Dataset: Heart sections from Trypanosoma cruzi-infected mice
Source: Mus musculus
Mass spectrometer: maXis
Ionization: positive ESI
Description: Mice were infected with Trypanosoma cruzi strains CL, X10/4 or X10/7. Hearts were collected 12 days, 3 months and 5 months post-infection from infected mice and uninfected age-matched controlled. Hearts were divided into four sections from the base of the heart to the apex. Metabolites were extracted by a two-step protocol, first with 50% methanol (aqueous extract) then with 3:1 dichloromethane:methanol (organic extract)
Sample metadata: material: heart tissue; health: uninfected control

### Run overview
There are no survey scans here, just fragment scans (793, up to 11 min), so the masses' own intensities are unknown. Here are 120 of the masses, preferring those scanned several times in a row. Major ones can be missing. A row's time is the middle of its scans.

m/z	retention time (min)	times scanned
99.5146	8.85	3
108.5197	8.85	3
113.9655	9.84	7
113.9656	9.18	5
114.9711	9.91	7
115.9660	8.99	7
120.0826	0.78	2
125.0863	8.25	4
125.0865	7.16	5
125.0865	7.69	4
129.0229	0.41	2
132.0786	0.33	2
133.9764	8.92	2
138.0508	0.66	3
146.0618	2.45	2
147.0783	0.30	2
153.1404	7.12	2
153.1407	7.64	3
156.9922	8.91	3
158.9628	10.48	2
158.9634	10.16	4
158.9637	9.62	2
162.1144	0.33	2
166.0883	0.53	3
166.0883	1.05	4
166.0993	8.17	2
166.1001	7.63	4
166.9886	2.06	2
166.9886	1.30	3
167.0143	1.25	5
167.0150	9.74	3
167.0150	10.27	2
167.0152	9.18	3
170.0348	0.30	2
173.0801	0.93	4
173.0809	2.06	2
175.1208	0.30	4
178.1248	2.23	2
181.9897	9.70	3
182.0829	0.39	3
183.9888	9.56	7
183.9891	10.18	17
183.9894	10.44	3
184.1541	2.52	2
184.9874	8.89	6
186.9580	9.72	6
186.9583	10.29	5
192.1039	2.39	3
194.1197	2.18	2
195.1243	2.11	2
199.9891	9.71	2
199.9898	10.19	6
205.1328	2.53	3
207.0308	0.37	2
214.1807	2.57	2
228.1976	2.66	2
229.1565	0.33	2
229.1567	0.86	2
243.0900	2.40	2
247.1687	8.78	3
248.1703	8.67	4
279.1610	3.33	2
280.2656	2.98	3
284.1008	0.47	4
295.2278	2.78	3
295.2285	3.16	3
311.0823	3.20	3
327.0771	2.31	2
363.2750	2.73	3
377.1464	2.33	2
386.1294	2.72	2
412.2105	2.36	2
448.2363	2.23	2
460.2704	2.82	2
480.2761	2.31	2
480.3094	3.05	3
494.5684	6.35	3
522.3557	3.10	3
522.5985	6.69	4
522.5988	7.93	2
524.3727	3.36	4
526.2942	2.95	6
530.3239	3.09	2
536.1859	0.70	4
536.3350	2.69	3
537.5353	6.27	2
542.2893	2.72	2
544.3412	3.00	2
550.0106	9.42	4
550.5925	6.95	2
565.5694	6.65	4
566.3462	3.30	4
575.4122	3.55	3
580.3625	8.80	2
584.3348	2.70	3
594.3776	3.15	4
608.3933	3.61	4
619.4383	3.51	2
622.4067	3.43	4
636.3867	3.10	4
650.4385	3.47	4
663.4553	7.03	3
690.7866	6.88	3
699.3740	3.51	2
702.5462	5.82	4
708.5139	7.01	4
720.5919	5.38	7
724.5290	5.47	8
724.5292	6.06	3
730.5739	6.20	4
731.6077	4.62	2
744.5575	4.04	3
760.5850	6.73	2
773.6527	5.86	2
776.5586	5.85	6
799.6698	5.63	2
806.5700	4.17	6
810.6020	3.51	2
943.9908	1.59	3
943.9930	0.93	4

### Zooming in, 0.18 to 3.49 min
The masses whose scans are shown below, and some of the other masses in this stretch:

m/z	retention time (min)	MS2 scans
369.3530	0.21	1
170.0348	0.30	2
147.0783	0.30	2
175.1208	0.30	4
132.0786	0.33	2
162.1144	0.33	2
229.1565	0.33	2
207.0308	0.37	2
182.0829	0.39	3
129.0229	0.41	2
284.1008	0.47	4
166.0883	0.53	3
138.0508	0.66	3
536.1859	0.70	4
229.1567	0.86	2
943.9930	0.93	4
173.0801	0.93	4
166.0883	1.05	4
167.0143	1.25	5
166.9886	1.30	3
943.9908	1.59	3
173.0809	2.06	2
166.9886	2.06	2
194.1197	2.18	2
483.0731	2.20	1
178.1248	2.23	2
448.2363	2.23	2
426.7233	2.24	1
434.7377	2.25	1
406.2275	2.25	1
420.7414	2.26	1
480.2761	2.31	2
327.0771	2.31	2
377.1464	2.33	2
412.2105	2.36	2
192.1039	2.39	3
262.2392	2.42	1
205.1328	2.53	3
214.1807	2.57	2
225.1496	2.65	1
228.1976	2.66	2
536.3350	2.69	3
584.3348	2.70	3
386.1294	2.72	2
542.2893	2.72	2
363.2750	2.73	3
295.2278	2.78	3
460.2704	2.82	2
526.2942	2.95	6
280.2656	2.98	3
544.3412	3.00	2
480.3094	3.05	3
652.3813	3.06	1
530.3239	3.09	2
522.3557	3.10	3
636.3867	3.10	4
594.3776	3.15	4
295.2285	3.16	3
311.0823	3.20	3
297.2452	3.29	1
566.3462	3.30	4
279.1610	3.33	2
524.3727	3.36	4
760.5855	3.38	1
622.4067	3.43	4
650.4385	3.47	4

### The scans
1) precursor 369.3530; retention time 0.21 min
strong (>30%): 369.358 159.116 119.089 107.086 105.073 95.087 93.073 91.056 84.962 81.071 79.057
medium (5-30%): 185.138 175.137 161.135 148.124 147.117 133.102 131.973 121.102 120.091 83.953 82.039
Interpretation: Ion formula probably C27H45+. Some main peaks are unassigned, so the spectrum may be mixed.

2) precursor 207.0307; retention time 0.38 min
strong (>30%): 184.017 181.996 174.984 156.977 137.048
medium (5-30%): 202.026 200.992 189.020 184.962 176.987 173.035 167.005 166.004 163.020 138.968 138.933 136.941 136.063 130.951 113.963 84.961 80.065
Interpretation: Mass differences fit H2O to 189.020, C5H8 to 138.968.

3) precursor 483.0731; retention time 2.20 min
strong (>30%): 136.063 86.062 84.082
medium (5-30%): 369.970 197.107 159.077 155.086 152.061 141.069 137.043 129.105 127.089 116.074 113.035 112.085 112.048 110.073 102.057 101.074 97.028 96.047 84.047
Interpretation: Fragments with one fitting formula: 155.086 C12H11+.

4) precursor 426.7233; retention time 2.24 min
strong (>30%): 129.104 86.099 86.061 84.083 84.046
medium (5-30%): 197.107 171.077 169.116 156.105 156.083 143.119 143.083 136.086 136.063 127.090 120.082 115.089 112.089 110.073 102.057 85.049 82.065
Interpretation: Fragments with one fitting formula: 143.119 C7H15N2O+, 120.082 C8H10N+, 86.061 C4H8NO+, 82.065 C5H8N+.

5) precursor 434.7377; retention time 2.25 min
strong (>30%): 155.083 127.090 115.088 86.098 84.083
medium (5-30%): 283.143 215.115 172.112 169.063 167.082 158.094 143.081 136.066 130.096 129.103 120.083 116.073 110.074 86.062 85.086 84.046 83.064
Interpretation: Fragments with one fitting formula: 172.112 C12H14N+.

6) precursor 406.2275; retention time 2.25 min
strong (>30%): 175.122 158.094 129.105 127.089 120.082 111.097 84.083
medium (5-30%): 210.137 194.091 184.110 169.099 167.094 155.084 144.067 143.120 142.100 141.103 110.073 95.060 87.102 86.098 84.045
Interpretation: Fragments with one fitting formula: 141.103 C7H13N2O+, 120.082 C8H10N+, 95.060 C5H7N2+, 84.045 C4H6NO+.

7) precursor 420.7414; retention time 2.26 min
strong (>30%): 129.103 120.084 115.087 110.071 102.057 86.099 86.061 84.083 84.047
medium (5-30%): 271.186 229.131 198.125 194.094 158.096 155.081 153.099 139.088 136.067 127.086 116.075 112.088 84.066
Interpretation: Fragments with one fitting formula: 158.096 C11H12N+, 139.088 C7H11N2O+, 129.103 C6H13N2O+, 115.087 C5H11N2O+, 86.061 C4H8NO+.

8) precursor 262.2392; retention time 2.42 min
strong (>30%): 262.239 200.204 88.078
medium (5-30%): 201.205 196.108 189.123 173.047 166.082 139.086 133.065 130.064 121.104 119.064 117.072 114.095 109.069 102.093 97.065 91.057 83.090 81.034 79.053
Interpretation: No annotation.

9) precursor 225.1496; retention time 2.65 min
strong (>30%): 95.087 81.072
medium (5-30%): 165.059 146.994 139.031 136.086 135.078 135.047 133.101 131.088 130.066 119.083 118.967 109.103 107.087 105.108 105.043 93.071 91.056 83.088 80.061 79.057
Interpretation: The ion is C13H21O3+. This scan alone may not settle the call. Some main peaks are unassigned, so the spectrum may be mixed.

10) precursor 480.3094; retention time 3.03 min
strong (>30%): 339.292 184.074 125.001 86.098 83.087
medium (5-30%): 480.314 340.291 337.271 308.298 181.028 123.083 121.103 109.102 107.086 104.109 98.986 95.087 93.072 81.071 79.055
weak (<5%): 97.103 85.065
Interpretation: The ion is C23H47NO7P+. Confidence 0.94. Class: Glycerophospholipids.
Peak formulas, by exact mass:
79.055 C6H7+
81.071 C6H9+
83.087 C6H11+
85.065 C5H9O+
95.087 C7H11+
107.086 C8H11+
109.102 C8H13+
339.292 C21H39O3+
480.314 precursor

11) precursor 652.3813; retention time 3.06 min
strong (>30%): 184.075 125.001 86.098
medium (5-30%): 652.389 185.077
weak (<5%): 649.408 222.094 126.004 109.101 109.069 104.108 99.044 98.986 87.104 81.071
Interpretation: Ion formula probably C31H59NO11P+.

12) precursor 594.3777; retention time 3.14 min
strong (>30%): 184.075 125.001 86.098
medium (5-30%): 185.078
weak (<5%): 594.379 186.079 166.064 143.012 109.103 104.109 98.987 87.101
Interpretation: Probably PC 21:1;O, C29H57NO9P, as [M]+. Confidence 0.84.
Peak formulas, by exact mass:
184.075 C12H10NO+
594.379 precursor

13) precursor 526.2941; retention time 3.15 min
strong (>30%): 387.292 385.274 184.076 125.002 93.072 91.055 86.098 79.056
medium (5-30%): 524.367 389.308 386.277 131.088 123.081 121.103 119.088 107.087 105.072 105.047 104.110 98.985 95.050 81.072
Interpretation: Ion formula probably C27H45NO7P+. Confidence 0.52.
Peak formulas, by exact mass:
91.055 C7H7+
95.050 C6H7O+
98.985 H4O4P+
107.087 C8H11+
123.081 C8H11O+
184.076 C12H10NO+
385.274 C25H37O3+
387.292 C25H39O3+
389.308 C25H41O3+

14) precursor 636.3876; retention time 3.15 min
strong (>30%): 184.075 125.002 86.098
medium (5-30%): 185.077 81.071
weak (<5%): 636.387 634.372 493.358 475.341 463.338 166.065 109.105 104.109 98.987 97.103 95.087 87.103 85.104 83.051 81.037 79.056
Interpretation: Ion formula probably C31H59NO10P+.
Peak formulas, by exact mass:
184.075 C12H10NO+
636.387 precursor

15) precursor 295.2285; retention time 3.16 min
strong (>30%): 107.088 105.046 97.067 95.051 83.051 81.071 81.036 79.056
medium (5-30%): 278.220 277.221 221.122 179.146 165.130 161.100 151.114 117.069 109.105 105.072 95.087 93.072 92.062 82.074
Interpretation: Ion formula probably C18H31O3+. This scan alone may not settle the call. Some main peaks are unassigned, so the spectrum may be mixed.

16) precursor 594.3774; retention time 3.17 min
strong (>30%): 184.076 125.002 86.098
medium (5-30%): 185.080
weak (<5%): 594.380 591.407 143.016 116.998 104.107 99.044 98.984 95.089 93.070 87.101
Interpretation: Probably PC 21:1;O, C29H57NO9P, as [M]+. Confidence 0.84.
Peak formulas, by exact mass:
184.076 C12H10NO+
594.380 precursor

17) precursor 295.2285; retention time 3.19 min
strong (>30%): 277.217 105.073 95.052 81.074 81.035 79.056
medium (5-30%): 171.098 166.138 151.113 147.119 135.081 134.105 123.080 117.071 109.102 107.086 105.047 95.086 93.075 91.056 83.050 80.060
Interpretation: The ion is C18H31O3+. This scan alone may not settle the call. Some main peaks are unassigned, so the spectrum may be mixed.

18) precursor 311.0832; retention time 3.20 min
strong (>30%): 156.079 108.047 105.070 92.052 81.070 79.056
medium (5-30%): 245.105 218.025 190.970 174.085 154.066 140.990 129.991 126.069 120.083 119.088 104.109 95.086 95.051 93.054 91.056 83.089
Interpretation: [M+H]+ of C12H14N4O4S; best candidate, uncertain: Sulfadimethoxine, COc1cc(NS(=O)(=O)c2ccc(N)cc2)nc(OC)n1. Confidence 0.56. Class: Benzene and substituted derivatives.
Ranked candidates for C12H14N4O4S [M+H]+:
Sulfadimethoxine, COc1cc(NS(=O)(=O)c2ccc(N)cc2)nc(OC)n1: 0.56
Sulfadoxine, COc1ncnc(NS(=O)(=O)c2ccc(N)cc2)c1OC: 0.08
sulphamoprine, COc1cc(OC)nc(NS(=O)(=O)c2ccc(N)cc2)n1: 0.03
not listed: 0.33
Peak formulas, by exact mass:
81.070 C6H9+
92.052 C3H10NS+
95.086 C7H11+
105.070 C8H9+
108.047 C3H10NOS+
218.025 C9H6N4OS+•
245.105 C12H13N4O2+ (H2O2S lost)

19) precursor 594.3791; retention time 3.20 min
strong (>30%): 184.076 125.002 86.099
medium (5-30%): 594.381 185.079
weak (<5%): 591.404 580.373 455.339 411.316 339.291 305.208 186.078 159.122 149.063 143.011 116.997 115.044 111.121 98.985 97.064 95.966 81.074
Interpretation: Probably PC 21:1;O, C29H57NO9P, as [M]+. Confidence 0.81.
Peak formulas, by exact mass:
184.076 C12H10NO+
594.381 precursor

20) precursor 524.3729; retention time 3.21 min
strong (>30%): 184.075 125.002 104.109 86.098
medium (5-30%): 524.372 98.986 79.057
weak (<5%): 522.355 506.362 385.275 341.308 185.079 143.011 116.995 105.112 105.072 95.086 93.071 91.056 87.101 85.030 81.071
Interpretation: The ion is C26H55NO7P+. This scan alone may not settle the call. Confidence 0.97.
Peak formulas, by exact mass:
184.075 C12H10NO+
524.372 precursor

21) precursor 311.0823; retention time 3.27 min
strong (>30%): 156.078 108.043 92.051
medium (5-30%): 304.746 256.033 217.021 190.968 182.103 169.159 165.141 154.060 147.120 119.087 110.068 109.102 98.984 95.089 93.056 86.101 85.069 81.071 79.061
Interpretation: [M+H]+ of C12H14N4O4S; best candidate, uncertain: Sulfadimethoxine, COc1cc(NS(=O)(=O)c2ccc(N)cc2)nc(OC)n1. Confidence 0.56. Class: Benzene and substituted derivatives.
Ranked candidates for C12H14N4O4S [M+H]+:
Sulfadimethoxine, COc1cc(NS(=O)(=O)c2ccc(N)cc2)nc(OC)n1: 0.56
Sulfadoxine, COc1ncnc(NS(=O)(=O)c2ccc(N)cc2)c1OC: 0.15
sulphamoprine, COc1cc(OC)nc(NS(=O)(=O)c2ccc(N)cc2)n1: 0.07
not listed: 0.22
Peak formulas, by exact mass:
109.102 C8H13+
119.087 C9H11+
154.060 C6H8N3O2+
156.078 C6H10N3O2+

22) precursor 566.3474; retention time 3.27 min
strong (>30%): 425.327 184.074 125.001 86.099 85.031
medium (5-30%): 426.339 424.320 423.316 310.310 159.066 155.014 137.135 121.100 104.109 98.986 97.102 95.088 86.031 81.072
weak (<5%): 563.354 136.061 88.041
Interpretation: Ion formula probably C27H53NO9P+. Confidence 0.88. Class: Glycerophospholipids. This scan alone may not settle the call.
Peak formulas, by exact mass:
97.102 C7H13+
136.061 C4H10NO4+
159.066 C7H11O4+
184.074 C5H15NO4P+
310.310 C20H40NO+
424.320 C21H47NO5P+
425.327 C25H45O5+

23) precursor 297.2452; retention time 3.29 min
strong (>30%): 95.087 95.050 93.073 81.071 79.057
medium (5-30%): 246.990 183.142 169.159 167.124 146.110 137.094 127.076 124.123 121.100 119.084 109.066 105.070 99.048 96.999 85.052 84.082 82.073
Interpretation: Fragments with one fitting formula: 109.066 C7H9O+, 95.087 C7H11+, 81.071 C6H9+.

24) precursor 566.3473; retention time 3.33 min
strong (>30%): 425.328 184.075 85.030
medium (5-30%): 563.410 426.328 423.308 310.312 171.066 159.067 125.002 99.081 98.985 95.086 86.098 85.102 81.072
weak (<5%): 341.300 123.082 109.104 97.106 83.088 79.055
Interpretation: The ion is C27H53NO9P+. Confidence 0.95. Class: Glycerophospholipids.
Peak formulas, by exact mass:
79.055 C6H7+
85.102 C6H13+
95.086 C7H11+
98.985 H4O4P+
99.081 C6H11O+
123.082 C8H11O+
159.067 C10H9NO+•
171.066 C8H11O4+
184.075 C12H10NO+
310.312 C20H40NO+
423.308 C25H43O5+
425.328 C25H45O5+

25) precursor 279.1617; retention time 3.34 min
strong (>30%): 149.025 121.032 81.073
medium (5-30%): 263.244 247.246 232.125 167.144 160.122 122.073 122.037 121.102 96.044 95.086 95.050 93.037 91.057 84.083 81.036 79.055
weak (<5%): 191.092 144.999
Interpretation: Fragments with one fitting formula: 167.144 C11H19O+, 121.102 C9H13+, 95.086 C7H11+, 95.050 C6H7O+, 79.055 C6H7+.

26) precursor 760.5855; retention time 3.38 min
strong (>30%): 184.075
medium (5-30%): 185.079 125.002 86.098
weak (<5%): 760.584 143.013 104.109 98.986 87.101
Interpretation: Lipid: PC 34:1 (C42H82NO8P, [M+H]+).
Peak formulas, by exact mass:
184.075 C12H10NO+
760.584 precursor

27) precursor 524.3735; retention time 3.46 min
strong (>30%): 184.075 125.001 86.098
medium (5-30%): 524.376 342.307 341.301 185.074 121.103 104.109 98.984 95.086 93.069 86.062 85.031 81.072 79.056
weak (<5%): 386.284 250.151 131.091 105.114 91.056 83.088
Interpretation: The ion is C26H55NO7P+. Confidence 0.95. Class: Glycerophospholipids. This scan alone may not settle the call.
Peak formulas, by exact mass:
95.086 C7H11+
98.984 H4O4P+
524.376 precursor

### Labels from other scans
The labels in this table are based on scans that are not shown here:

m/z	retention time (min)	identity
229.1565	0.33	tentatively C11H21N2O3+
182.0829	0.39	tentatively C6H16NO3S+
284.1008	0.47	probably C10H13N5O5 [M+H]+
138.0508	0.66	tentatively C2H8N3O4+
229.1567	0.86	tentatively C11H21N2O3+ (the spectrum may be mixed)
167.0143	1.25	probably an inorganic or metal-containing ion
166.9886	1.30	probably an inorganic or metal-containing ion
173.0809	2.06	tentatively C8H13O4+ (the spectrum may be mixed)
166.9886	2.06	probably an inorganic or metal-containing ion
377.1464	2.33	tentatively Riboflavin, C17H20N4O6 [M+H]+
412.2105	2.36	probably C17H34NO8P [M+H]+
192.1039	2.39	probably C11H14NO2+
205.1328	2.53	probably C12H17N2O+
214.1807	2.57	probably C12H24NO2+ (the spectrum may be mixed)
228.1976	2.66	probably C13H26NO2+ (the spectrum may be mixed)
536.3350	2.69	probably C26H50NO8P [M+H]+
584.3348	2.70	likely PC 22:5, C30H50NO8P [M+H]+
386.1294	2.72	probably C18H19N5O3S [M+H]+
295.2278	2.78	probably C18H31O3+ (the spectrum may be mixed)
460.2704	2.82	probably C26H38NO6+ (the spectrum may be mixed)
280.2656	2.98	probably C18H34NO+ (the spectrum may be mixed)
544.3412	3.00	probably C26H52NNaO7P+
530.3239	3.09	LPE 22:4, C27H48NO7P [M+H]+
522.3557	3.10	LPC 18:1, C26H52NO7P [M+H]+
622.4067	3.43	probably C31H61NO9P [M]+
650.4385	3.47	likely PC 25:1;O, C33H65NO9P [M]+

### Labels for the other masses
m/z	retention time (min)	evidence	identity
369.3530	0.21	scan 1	tentatively C27H45+ (the spectrum may be mixed)
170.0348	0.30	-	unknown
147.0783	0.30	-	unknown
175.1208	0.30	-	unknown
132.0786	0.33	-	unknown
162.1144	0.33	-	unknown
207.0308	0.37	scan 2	unknown
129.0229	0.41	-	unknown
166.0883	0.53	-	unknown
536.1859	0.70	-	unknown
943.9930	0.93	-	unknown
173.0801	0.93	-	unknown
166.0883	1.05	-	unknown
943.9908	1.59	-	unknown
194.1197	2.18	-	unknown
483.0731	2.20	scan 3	unknown
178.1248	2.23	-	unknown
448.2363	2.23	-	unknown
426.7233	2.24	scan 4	unknown
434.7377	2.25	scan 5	unknown
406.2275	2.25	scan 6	unknown
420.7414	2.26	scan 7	unknown
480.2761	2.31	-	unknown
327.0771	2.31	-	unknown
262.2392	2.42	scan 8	unknown
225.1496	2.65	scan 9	probably C13H21O3+ (the spectrum may be mixed)
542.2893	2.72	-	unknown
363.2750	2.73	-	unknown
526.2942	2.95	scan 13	tentatively C27H45NO7P+
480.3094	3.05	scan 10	C23H47NO7P+
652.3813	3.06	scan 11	tentatively C31H59NO11P+
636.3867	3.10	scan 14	tentatively C31H59NO10P+
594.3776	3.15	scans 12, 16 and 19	likely PC 21:1;O, C29H57NO9P [M]+
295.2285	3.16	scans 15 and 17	tentatively C18H31O3+ (the spectrum may be mixed)
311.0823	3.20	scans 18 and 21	tentatively Sulfadimethoxine, C12H14N4O4S [M+H]+, often an added standard
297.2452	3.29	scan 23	unknown
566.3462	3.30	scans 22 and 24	tentatively C27H53NO9P+
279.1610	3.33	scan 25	unknown
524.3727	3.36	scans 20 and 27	probably C26H55NO7P+
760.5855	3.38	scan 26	PC 34:1, C42H82NO8P [M+H]+